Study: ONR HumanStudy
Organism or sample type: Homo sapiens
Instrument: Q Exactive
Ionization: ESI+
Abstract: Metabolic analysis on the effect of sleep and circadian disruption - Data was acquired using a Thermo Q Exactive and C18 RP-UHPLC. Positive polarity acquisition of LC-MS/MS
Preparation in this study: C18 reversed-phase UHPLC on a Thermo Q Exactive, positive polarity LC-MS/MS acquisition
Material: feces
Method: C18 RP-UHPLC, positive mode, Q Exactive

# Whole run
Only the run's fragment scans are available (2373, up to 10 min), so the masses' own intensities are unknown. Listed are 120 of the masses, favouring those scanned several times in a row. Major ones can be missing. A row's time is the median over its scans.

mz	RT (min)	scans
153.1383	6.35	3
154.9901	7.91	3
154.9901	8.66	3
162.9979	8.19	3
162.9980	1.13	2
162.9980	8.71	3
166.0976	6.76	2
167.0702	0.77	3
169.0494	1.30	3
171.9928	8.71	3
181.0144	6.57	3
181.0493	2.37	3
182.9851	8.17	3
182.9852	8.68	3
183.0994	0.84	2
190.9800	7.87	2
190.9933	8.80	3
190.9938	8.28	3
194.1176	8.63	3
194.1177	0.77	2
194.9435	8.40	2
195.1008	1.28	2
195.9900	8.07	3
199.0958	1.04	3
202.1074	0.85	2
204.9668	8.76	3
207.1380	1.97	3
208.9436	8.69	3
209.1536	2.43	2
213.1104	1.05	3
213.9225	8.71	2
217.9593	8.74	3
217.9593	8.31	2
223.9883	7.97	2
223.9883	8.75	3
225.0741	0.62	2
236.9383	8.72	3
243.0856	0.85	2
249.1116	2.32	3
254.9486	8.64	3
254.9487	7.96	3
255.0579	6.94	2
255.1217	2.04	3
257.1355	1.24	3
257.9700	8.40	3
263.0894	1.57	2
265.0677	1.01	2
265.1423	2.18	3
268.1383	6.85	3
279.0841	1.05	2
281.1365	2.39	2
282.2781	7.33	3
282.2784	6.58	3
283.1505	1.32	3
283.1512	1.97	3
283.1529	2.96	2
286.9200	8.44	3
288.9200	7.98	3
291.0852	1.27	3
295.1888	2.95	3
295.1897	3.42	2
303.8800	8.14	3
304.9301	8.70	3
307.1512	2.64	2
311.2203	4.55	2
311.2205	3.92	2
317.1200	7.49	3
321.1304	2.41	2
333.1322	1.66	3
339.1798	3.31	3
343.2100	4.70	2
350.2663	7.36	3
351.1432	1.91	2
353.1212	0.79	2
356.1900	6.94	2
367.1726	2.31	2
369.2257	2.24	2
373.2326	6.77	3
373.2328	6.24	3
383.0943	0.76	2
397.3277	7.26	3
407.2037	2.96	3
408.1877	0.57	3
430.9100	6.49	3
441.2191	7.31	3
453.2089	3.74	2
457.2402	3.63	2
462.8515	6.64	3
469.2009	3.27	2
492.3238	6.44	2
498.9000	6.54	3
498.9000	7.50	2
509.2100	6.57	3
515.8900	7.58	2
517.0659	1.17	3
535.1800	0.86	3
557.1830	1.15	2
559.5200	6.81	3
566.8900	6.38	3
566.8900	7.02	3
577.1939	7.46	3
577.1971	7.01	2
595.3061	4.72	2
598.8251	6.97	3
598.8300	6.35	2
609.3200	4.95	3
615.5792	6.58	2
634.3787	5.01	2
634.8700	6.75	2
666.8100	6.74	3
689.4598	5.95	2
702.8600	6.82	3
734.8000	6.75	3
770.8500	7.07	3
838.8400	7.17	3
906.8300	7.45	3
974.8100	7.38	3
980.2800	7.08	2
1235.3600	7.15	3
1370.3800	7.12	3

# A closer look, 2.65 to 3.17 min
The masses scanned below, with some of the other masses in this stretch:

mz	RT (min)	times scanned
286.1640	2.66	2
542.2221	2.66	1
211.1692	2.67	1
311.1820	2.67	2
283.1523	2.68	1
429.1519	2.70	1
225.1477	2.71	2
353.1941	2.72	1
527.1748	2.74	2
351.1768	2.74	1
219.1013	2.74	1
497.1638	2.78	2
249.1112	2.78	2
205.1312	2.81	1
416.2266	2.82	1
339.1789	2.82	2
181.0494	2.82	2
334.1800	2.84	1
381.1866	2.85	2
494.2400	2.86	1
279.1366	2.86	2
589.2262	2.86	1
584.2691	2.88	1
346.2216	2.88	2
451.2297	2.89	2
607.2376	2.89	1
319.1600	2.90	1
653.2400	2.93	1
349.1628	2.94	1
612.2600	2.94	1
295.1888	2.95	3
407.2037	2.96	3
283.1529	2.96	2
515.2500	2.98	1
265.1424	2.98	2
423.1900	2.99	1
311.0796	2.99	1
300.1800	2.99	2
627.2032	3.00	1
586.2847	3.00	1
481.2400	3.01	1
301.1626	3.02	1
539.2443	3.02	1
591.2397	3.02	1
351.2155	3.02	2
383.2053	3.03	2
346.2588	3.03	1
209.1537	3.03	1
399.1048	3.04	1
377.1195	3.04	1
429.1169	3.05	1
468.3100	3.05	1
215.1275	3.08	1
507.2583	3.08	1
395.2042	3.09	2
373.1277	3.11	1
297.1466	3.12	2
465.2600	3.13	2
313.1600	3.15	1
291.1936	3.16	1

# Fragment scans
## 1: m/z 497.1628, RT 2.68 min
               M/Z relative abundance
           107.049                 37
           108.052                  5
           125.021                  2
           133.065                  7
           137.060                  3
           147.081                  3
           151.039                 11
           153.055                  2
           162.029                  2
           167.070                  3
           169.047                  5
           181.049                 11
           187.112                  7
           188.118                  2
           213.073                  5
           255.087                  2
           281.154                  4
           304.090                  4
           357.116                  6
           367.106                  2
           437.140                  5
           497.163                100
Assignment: Likely formula C21H30O12 ([M+Na]+, ion C21H30NaO12+). (p = 0.97).
Peak formulas, by exact mass:
- 107.049 C7H7O+
- 125.021 C4H6NaO3+
- 133.065 C9H9O+
- 137.060 C8H9O2+
- 147.081 C10H11O+
- 151.039 C8H7O3+
- 153.055 C8H9O3+
- 167.070 C9H11O3+
- 169.047 C6H10NaO4+
- 181.049 C9H9O4+
- 187.112 C13H15O+
- 213.073 C8H14NaO5+
- 255.087 C12H15O6+
- 281.154 C19H21O2+
- 437.140 C19H26NaO10+
- 497.163 C21H30NaO12+ precursor

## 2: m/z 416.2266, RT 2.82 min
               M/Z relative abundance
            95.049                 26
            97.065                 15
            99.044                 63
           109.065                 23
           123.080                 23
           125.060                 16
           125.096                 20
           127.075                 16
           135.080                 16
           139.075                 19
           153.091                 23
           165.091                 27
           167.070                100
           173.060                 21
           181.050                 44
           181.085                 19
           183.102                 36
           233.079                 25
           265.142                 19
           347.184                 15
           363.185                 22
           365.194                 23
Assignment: No confident match or formula.

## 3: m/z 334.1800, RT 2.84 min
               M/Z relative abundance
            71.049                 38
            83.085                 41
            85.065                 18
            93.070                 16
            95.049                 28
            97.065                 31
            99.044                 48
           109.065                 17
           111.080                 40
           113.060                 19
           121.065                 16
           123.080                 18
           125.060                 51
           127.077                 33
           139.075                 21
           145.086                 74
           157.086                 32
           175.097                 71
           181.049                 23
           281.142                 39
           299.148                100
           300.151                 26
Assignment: Fragments with one fitting formula: 93.070 C7H9+, 83.085 C6H11+.

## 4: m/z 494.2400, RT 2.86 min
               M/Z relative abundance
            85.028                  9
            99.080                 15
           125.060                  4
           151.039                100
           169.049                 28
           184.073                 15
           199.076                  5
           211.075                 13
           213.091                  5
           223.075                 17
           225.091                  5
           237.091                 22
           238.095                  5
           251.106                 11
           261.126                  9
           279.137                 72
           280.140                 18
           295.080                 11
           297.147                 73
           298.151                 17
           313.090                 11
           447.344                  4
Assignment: Likely formula C25H32O9 ([M+NH4]+, ion C25H36NO9+). (p = 0.96).
Peak formulas, by exact mass:
- 85.028 C4H5O2+
- 99.080 C6H11O+
- 125.060 C7H9O2+
- 151.039 C8H7O3+
- 169.049 C8H9O4+
- 199.076 C13H11O2+
- 211.075 C14H11O2+
- 213.091 C14H13O2+
- 223.075 C15H11O2+
- 225.091 C15H13O2+
- 237.091 C16H13O2+
- 251.106 C17H15O2+
- 261.126 C19H17O+
- 295.080 C14H15O7+
- 297.147 C19H21O3+
- 313.090 C14H17O8+

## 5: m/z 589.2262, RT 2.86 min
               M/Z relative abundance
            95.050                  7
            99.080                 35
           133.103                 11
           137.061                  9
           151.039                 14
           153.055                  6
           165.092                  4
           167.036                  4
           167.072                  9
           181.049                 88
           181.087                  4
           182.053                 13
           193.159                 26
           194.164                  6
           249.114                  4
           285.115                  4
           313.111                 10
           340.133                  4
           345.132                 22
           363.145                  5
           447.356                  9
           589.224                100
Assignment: The ion is C30H37O12+. Another ion of the same compound would help confirm this. (p = 0.92).
Peak formulas, by exact mass:
- 95.050 C6H7O+
- 99.080 C6H11O+
- 151.039 C8H7O3+
- 153.055 C8H9O3+
- 165.092 C10H13O2+
- 181.049 C9H9O4+
- 181.087 C10H13O3+
- 193.159 C13H21O+
- 249.114 C14H17O4+
- 313.111 C11H21O10+
- 345.132 C19H21O6+
- 363.145 C19H23O7+
- 589.224 C30H37O12+ precursor

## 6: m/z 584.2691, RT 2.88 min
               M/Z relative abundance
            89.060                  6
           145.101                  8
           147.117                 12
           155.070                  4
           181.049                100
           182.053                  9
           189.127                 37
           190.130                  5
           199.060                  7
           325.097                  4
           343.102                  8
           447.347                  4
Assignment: Likely formula C28H38O12 ([M+NH4]+, ion C28H42NO12+). (p = 0.98).
Peak formulas, by exact mass:
- 89.060 C4H9O2+
- 145.101 C11H13+
- 147.117 C11H15+
- 155.070 C8H11O3+
- 181.049 C9H9O4+
- 189.127 C13H17O+
- 199.060 C9H11O5+
- 343.102 C15H19O9+

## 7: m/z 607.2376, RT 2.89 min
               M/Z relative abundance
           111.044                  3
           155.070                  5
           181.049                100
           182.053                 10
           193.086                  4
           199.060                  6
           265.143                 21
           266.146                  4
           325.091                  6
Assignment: The ion is C30H39O13+. (p = 0.98).
Peak formulas, by exact mass:
- 155.070 C8H11O3+
- 181.049 C9H9O4+
- 193.086 C11H13O3+
- 199.060 C9H11O5+
- 265.143 C15H21O4+
- 325.091 C15H17O8+

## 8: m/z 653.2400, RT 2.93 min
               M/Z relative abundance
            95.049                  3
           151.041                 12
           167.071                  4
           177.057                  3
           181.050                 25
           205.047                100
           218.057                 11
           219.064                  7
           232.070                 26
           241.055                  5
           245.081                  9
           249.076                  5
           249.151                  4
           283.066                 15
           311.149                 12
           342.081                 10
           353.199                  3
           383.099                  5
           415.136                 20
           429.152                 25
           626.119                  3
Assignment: Ranked ion formulas (unconfirmed): C26H41N2O17+ 0.16.

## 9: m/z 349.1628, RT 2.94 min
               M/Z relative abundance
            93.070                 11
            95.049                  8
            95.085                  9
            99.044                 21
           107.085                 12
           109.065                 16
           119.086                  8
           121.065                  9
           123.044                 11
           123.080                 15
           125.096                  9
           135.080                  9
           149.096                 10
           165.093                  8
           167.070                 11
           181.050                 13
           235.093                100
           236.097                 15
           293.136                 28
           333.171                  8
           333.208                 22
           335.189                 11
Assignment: Best ion formula, uncertain: C19H25O6+. Another ion of the same compound would help confirm this. Much of the strong signal is not assigned to this ion.

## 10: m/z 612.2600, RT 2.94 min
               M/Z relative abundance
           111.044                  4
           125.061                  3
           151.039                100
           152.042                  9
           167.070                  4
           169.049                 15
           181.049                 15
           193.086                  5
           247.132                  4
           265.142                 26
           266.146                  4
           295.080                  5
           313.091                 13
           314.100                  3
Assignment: Likely formula C29H38O13 ([M+NH4]+, ion C29H42NO13+). (p = 0.97).
Possible structures for C29H38O13 [M+NH4]+ (probability):
- COc1cc(C(=O)OCC2OC(OC3CC4(C)COC(C)(C3)C4(O)C=CC(C)=CC(=O)O)C(O)C(O)C2O)ccc1O: 0.44
- other: 0.56
Peak formulas, by exact mass:
- 111.044 C6H7O2+
- 151.039 C8H7O3+
- 167.070 C9H11O3+
- 169.049 C8H9O4+
- 181.049 C9H9O4+
- 193.086 C11H13O3+
- 265.142 C15H21O4+
- 295.080 C14H15O7+
- 313.091 C14H17O8+

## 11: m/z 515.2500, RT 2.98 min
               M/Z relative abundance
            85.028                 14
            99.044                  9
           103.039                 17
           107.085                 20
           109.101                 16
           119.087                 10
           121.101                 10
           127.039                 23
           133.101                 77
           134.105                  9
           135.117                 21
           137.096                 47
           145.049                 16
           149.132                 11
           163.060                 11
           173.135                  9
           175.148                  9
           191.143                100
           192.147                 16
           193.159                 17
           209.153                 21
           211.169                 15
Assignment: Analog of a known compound (CC1=C(C=CC(C)OC2OC(CO)C(O)C(O)C2OC2OCC(O)(CO)C2O)C(C)(C)CC(=O)C1); mass difference +12.0000, +C. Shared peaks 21, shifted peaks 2. Likely C25H38O11, observed as [M+H]+. The scaffold is a hypothesis.
Peak formulas, by exact mass:
- 85.028 C4H5O2+
- 107.085 C8H11+
- 109.101 C8H13+
- 119.087 C9H11+
- 133.101 C10H13+
- 135.117 C10H15+
- 137.096 C9H13O+
- 145.049 C6H9O4+
- 149.132 C11H17+
- 175.148 C13H19+
- 191.143 C13H19O+
- 209.153 C13H21O2+

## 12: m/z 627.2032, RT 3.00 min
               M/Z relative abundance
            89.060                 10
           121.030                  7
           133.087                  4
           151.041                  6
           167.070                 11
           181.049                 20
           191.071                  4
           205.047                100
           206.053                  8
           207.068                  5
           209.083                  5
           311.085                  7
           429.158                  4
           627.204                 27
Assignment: Likely formula C30H36O13 ([M+Na]+, ion C30H36NaO13+). Another ion of the same compound would help confirm this. (p = 0.80).
Peak formulas, by exact mass:
- 89.060 C4H9O2+
- 121.030 C7H5O2+
- 133.087 C6H13O3+
- 167.070 C9H11O3+
- 181.049 C9H9O4+
- 205.047 C9H10NaO4+
- 627.204 C30H36NaO13+ precursor

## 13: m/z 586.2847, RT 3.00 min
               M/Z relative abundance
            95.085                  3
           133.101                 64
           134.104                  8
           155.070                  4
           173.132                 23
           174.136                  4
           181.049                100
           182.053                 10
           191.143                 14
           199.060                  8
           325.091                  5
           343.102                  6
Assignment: Likely formula C28H40O12 ([M+NH4]+, ion C28H44NO12+). (p = 0.99). Class: Tannins.
Peak formulas, by exact mass:
- 133.101 C10H13+
- 155.070 C8H11O3+
- 173.132 C13H17+
- 181.049 C9H9O4+
- 191.143 C13H19O+
- 199.060 C9H11O5+
- 325.091 C15H17O8+
- 343.102 C15H19O9+

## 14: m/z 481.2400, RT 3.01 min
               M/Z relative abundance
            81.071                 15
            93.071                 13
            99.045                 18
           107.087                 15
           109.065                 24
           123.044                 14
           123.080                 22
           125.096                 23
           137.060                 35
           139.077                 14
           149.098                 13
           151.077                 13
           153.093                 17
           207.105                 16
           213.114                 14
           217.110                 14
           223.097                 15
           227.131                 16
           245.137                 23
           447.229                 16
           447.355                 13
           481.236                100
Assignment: Fragments with one fitting formula: 107.087 C8H11+, 93.071 C7H9+, 81.071 C6H9+.

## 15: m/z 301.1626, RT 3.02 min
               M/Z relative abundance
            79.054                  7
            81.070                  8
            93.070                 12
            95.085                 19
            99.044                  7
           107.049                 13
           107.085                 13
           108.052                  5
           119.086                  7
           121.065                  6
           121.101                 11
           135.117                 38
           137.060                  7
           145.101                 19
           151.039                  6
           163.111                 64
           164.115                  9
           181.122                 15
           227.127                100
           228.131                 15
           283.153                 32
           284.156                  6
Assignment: Likely formula C15H24O6 ([M+H]+, ion C15H25O6+). (p = 0.73).
Peak formulas, by exact mass:
- 79.054 C6H7+
- 81.070 C6H9+
- 93.070 C7H9+
- 95.085 C7H11+
- 99.044 C5H7O2+
- 107.049 C7H7O+
- 107.085 C8H11+
- 119.086 C9H11+
- 121.065 C8H9O+
- 135.117 C10H15+
- 137.060 C8H9O2+
- 145.101 C11H13+
- 151.039 C8H7O3+
- 163.111 C11H15O+
- 181.122 C11H17O2+
- 227.127 C12H19O4+
- 283.153 C15H23O5+

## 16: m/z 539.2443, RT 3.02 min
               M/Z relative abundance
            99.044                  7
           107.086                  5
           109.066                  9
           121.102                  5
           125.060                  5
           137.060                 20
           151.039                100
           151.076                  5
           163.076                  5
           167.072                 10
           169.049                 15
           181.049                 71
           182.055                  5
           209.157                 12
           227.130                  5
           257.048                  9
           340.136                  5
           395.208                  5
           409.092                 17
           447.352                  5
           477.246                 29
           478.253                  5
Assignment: Best ion formula, uncertain: C25H40NaO11+. This spectrum alone may not be enough to confirm it. (p = 0.62).
Peak formulas, by exact mass:
- 99.044 C5H7O2+
- 107.086 C8H11+
- 109.066 C7H9O+
- 125.060 C7H9O2+
- 137.060 C8H9O2+
- 151.039 C8H7O3+
- 151.076 C9H11O2+
- 163.076 C10H11O2+
- 169.049 C8H9O4+
- 181.049 C9H9O4+
- 257.048 C7H13O10+
- 395.208 C21H31O7+
- 477.246 C24H38NaO8+

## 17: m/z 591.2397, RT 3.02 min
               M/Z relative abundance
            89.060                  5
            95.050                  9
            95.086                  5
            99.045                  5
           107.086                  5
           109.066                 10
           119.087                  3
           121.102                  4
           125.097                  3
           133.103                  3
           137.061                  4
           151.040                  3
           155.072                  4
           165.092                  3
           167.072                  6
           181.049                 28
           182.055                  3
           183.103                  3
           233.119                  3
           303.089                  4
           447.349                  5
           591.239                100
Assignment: Appears at about the same time as scan 13, and together they fit one molecule, C28H40O12, as [M+NH4]+ there and [M+Na]+ here. That would make the ion C28H40NaO12+.
Peak formulas, by exact mass:
- 89.060 C4H9O2+
- 95.050 C6H7O+
- 95.086 C7H11+
- 99.045 C5H7O2+
- 107.086 C8H11+
- 109.066 C7H9O+
- 119.087 C9H11+
- 137.061 C8H9O2+
- 151.040 C8H7O3+
- 165.092 C10H13O2+
- 181.049 C9H9O4+
- 183.103 C10H15O3+
- 233.119 C14H17O3+
- 303.089 C9H19O11+
- 591.239 C28H40NaO12+ precursor

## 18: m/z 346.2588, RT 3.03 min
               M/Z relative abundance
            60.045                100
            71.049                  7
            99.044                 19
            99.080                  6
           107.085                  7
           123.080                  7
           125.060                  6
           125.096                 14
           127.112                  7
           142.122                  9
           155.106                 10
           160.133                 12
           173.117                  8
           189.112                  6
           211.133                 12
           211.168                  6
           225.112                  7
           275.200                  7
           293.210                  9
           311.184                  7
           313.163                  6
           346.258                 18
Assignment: Best ion formula, uncertain: C18H36NO5+. (p = 0.58).
Peak formulas, by exact mass:
- 60.045 C2H6NO+
- 71.049 C4H7O+
- 99.044 C5H7O2+
- 99.080 C6H11O+
- 107.085 C8H11+
- 125.060 C7H9O2+
- 127.112 C8H15O+
- 142.122 C8H16NO+
- 155.106 C9H15O2+
- 160.133 C8H18NO2+
- 173.117 C9H17O3+
- 189.112 C9H17O4+
- 211.168 C13H23O2+
- 275.200 C18H27O2+
- 293.210 C18H29O3+
- 346.258 C18H36NO5+ precursor

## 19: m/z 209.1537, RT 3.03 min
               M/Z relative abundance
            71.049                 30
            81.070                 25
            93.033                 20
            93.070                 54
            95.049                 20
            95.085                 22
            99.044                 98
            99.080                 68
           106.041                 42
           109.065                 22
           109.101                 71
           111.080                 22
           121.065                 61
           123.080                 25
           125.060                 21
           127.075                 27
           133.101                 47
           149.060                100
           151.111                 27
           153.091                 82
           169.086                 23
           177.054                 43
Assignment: Likely formula C13H20O2 ([M+H]+, ion C13H21O2+). (p = 1.00).
Possible structures for C13H20O2 [M+H]+ (probability):
- CC(=O)C=CC12OC1(C)CCCC2(C)C: 0.17
- other: 0.83
Peak formulas, by exact mass:
- 71.049 C4H7O+
- 81.070 C6H9+
- 93.033 C6H5O+
- 93.070 C7H9+
- 95.049 C6H7O+
- 95.085 C7H11+
- 99.044 C5H7O2+
- 99.080 C6H11O+
- 109.065 C7H9O+
- 109.101 C8H13+
- 111.080 C7H11O+
- 121.065 C8H9O+
- 125.060 C7H9O2+
- 127.075 C7H11O2+
- 133.101 C10H13+
- 151.111 C10H15O+

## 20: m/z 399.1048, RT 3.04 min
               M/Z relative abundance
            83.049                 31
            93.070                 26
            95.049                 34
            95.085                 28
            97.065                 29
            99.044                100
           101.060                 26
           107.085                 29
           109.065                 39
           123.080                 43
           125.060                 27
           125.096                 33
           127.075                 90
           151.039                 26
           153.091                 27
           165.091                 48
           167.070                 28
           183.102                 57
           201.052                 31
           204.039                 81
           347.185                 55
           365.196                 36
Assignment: Ranked ion formulas (unconfirmed): C19H20NaO8+ 0.15. Fragments with one fitting formula: 107.085 C8H11+, 95.085 C7H11+, 93.070 C7H9+.

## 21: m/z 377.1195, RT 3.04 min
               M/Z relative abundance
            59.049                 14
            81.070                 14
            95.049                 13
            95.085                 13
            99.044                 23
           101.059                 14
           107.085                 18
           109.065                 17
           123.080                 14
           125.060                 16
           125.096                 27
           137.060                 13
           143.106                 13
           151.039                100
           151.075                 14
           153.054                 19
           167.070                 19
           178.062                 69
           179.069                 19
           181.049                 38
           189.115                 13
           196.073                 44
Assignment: Likely formula C19H20O8 ([M+H]+, ion C19H21O8+). (p = 0.80).
Peak formulas, by exact mass:
- 59.049 C3H7O+
- 81.070 C6H9+
- 95.049 C6H7O+
- 95.085 C7H11+
- 99.044 C5H7O2+
- 101.059 C5H9O2+
- 107.085 C8H11+
- 109.065 C7H9O+
- 125.060 C7H9O2+
- 137.060 C8H9O2+
- 143.106 C8H15O2+
- 151.039 C8H7O3+
- 151.075 C9H11O2+
- 153.054 C8H9O3+
- 167.070 C9H11O3+
- 179.069 C10H11O3+
- 181.049 C9H9O4+

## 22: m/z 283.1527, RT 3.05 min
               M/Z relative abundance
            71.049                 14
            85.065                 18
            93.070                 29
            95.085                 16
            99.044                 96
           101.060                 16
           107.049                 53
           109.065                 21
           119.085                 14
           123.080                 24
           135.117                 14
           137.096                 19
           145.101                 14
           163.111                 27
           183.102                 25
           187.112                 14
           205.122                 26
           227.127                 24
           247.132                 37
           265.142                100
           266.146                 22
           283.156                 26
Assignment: Elutes with scan 15, and the two masses fit one molecule, C15H24O6, as [M+H]+ there and [M+H-H2O]+ here. The ion is then C15H23O5+.
Peak formulas, by exact mass:
- 71.049 C4H7O+
- 85.065 C5H9O+
- 93.070 C7H9+
- 95.085 C7H11+
- 99.044 C5H7O2+
- 101.060 C5H9O2+
- 107.049 C7H7O+
- 109.065 C7H9O+
- 119.085 C9H11+
- 135.117 C10H15+
- 137.096 C9H13O+
- 145.101 C11H13+
- 163.111 C11H15O+
- 183.102 C10H15O3+
- 187.112 C13H15O+
- 205.122 C13H17O2+
- 227.127 C12H19O4+
- 247.132 C15H19O3+
- 265.142 C15H21O4+
- 283.156 C15H23O5+ precursor

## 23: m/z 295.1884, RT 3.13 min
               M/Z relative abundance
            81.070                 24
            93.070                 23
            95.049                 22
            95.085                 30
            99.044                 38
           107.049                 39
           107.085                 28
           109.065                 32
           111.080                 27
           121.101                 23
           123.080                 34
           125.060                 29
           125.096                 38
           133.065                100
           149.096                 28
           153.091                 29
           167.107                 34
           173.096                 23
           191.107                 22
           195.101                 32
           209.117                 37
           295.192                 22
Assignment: Likely formula C17H26O4 ([M+H]+, ion C17H27O4+). (p = 0.85).
Peak formulas, by exact mass:
- 81.070 C6H9+
- 93.070 C7H9+
- 95.049 C6H7O+
- 95.085 C7H11+
- 99.044 C5H7O2+
- 107.049 C7H7O+
- 107.085 C8H11+
- 109.065 C7H9O+
- 111.080 C7H11O+
- 125.060 C7H9O2+
- 133.065 C9H9O+
- 149.096 C10H13O+
- 167.107 C10H15O2+
- 191.107 C12H15O2+
- 195.101 C11H15O3+
- 209.117 C12H17O3+
- 295.192 C17H27O4+ precursor

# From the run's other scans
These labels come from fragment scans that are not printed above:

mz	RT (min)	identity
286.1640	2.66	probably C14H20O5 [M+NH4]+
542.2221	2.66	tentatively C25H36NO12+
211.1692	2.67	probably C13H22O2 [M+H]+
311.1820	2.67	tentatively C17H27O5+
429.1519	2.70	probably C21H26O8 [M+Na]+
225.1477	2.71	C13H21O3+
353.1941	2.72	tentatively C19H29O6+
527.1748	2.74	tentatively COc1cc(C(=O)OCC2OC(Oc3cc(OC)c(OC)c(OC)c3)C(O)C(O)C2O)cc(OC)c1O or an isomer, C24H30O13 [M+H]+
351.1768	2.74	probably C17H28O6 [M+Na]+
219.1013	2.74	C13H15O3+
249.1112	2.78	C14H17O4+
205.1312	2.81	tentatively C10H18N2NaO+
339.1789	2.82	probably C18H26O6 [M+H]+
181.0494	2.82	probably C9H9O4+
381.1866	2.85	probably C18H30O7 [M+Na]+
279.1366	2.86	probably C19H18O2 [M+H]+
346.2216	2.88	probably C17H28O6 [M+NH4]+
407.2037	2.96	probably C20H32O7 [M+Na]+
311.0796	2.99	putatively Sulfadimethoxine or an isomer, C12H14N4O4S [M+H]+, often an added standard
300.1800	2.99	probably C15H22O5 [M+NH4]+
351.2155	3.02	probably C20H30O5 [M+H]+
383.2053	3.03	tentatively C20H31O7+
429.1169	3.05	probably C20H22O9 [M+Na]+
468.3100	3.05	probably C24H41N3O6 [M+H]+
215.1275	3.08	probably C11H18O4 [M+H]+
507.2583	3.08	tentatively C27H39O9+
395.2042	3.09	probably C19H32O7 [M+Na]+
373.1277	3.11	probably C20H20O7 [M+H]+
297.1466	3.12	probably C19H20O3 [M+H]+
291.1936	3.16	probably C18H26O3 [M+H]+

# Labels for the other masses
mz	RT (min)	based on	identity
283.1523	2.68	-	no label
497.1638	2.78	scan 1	probably C21H30O12 [M+Na]+
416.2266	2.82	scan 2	no label
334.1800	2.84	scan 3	no label
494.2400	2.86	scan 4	probably C25H32O9 [M+NH4]+
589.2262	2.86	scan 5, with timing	probably C30H37O12+, though it may just be [M+Na]+ of the molecule that gives 584.2691 (C28H38O12)
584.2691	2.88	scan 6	probably C28H38O12 [M+NH4]+
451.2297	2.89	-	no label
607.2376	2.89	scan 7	C30H39O13+
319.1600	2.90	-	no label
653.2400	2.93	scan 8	no label
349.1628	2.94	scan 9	tentatively C19H25O6+ (the spectrum may be mixed)
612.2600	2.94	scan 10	probably C29H38O13 [M+NH4]+
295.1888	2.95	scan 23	probably C17H26O4 [M+H]+
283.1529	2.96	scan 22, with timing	probably [M+H-H2O]+ of the molecule that gives 301.1626 (C15H24O6)
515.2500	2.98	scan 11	probably C25H38O11 [M+H]+
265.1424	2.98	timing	probably [M+H-2H2O]+ of the molecule that gives 301.1626 (C15H24O6)
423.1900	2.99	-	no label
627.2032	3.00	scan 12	probably C30H36O13 [M+Na]+
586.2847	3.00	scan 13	probably C28H40O12 [M+NH4]+
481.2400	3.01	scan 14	no label
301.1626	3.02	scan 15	probably C15H24O6 [M+H]+
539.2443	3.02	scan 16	tentatively C25H40NaO11+
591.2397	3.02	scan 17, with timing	probably [M+Na]+ of the molecule that gives 586.2847 (C28H40O12)
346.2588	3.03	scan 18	tentatively C18H36NO5+
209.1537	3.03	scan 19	probably C13H20O2 [M+H]+
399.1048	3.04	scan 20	no label
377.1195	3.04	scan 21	probably C19H20O8 [M+H]+
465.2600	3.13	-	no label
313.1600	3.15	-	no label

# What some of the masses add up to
- At 3.00 min, 2 masses probably come from one molecule, C28H40O12: 586.2847 [M+NH4]+ and 591.2397 [M+Na]+.
- At 3.02 min, 3 masses probably come from one molecule, C15H24O6: 301.1626 [M+H]+, 283.1529 [M+H-H2O]+ and 265.1424 [M+H-2H2O]+.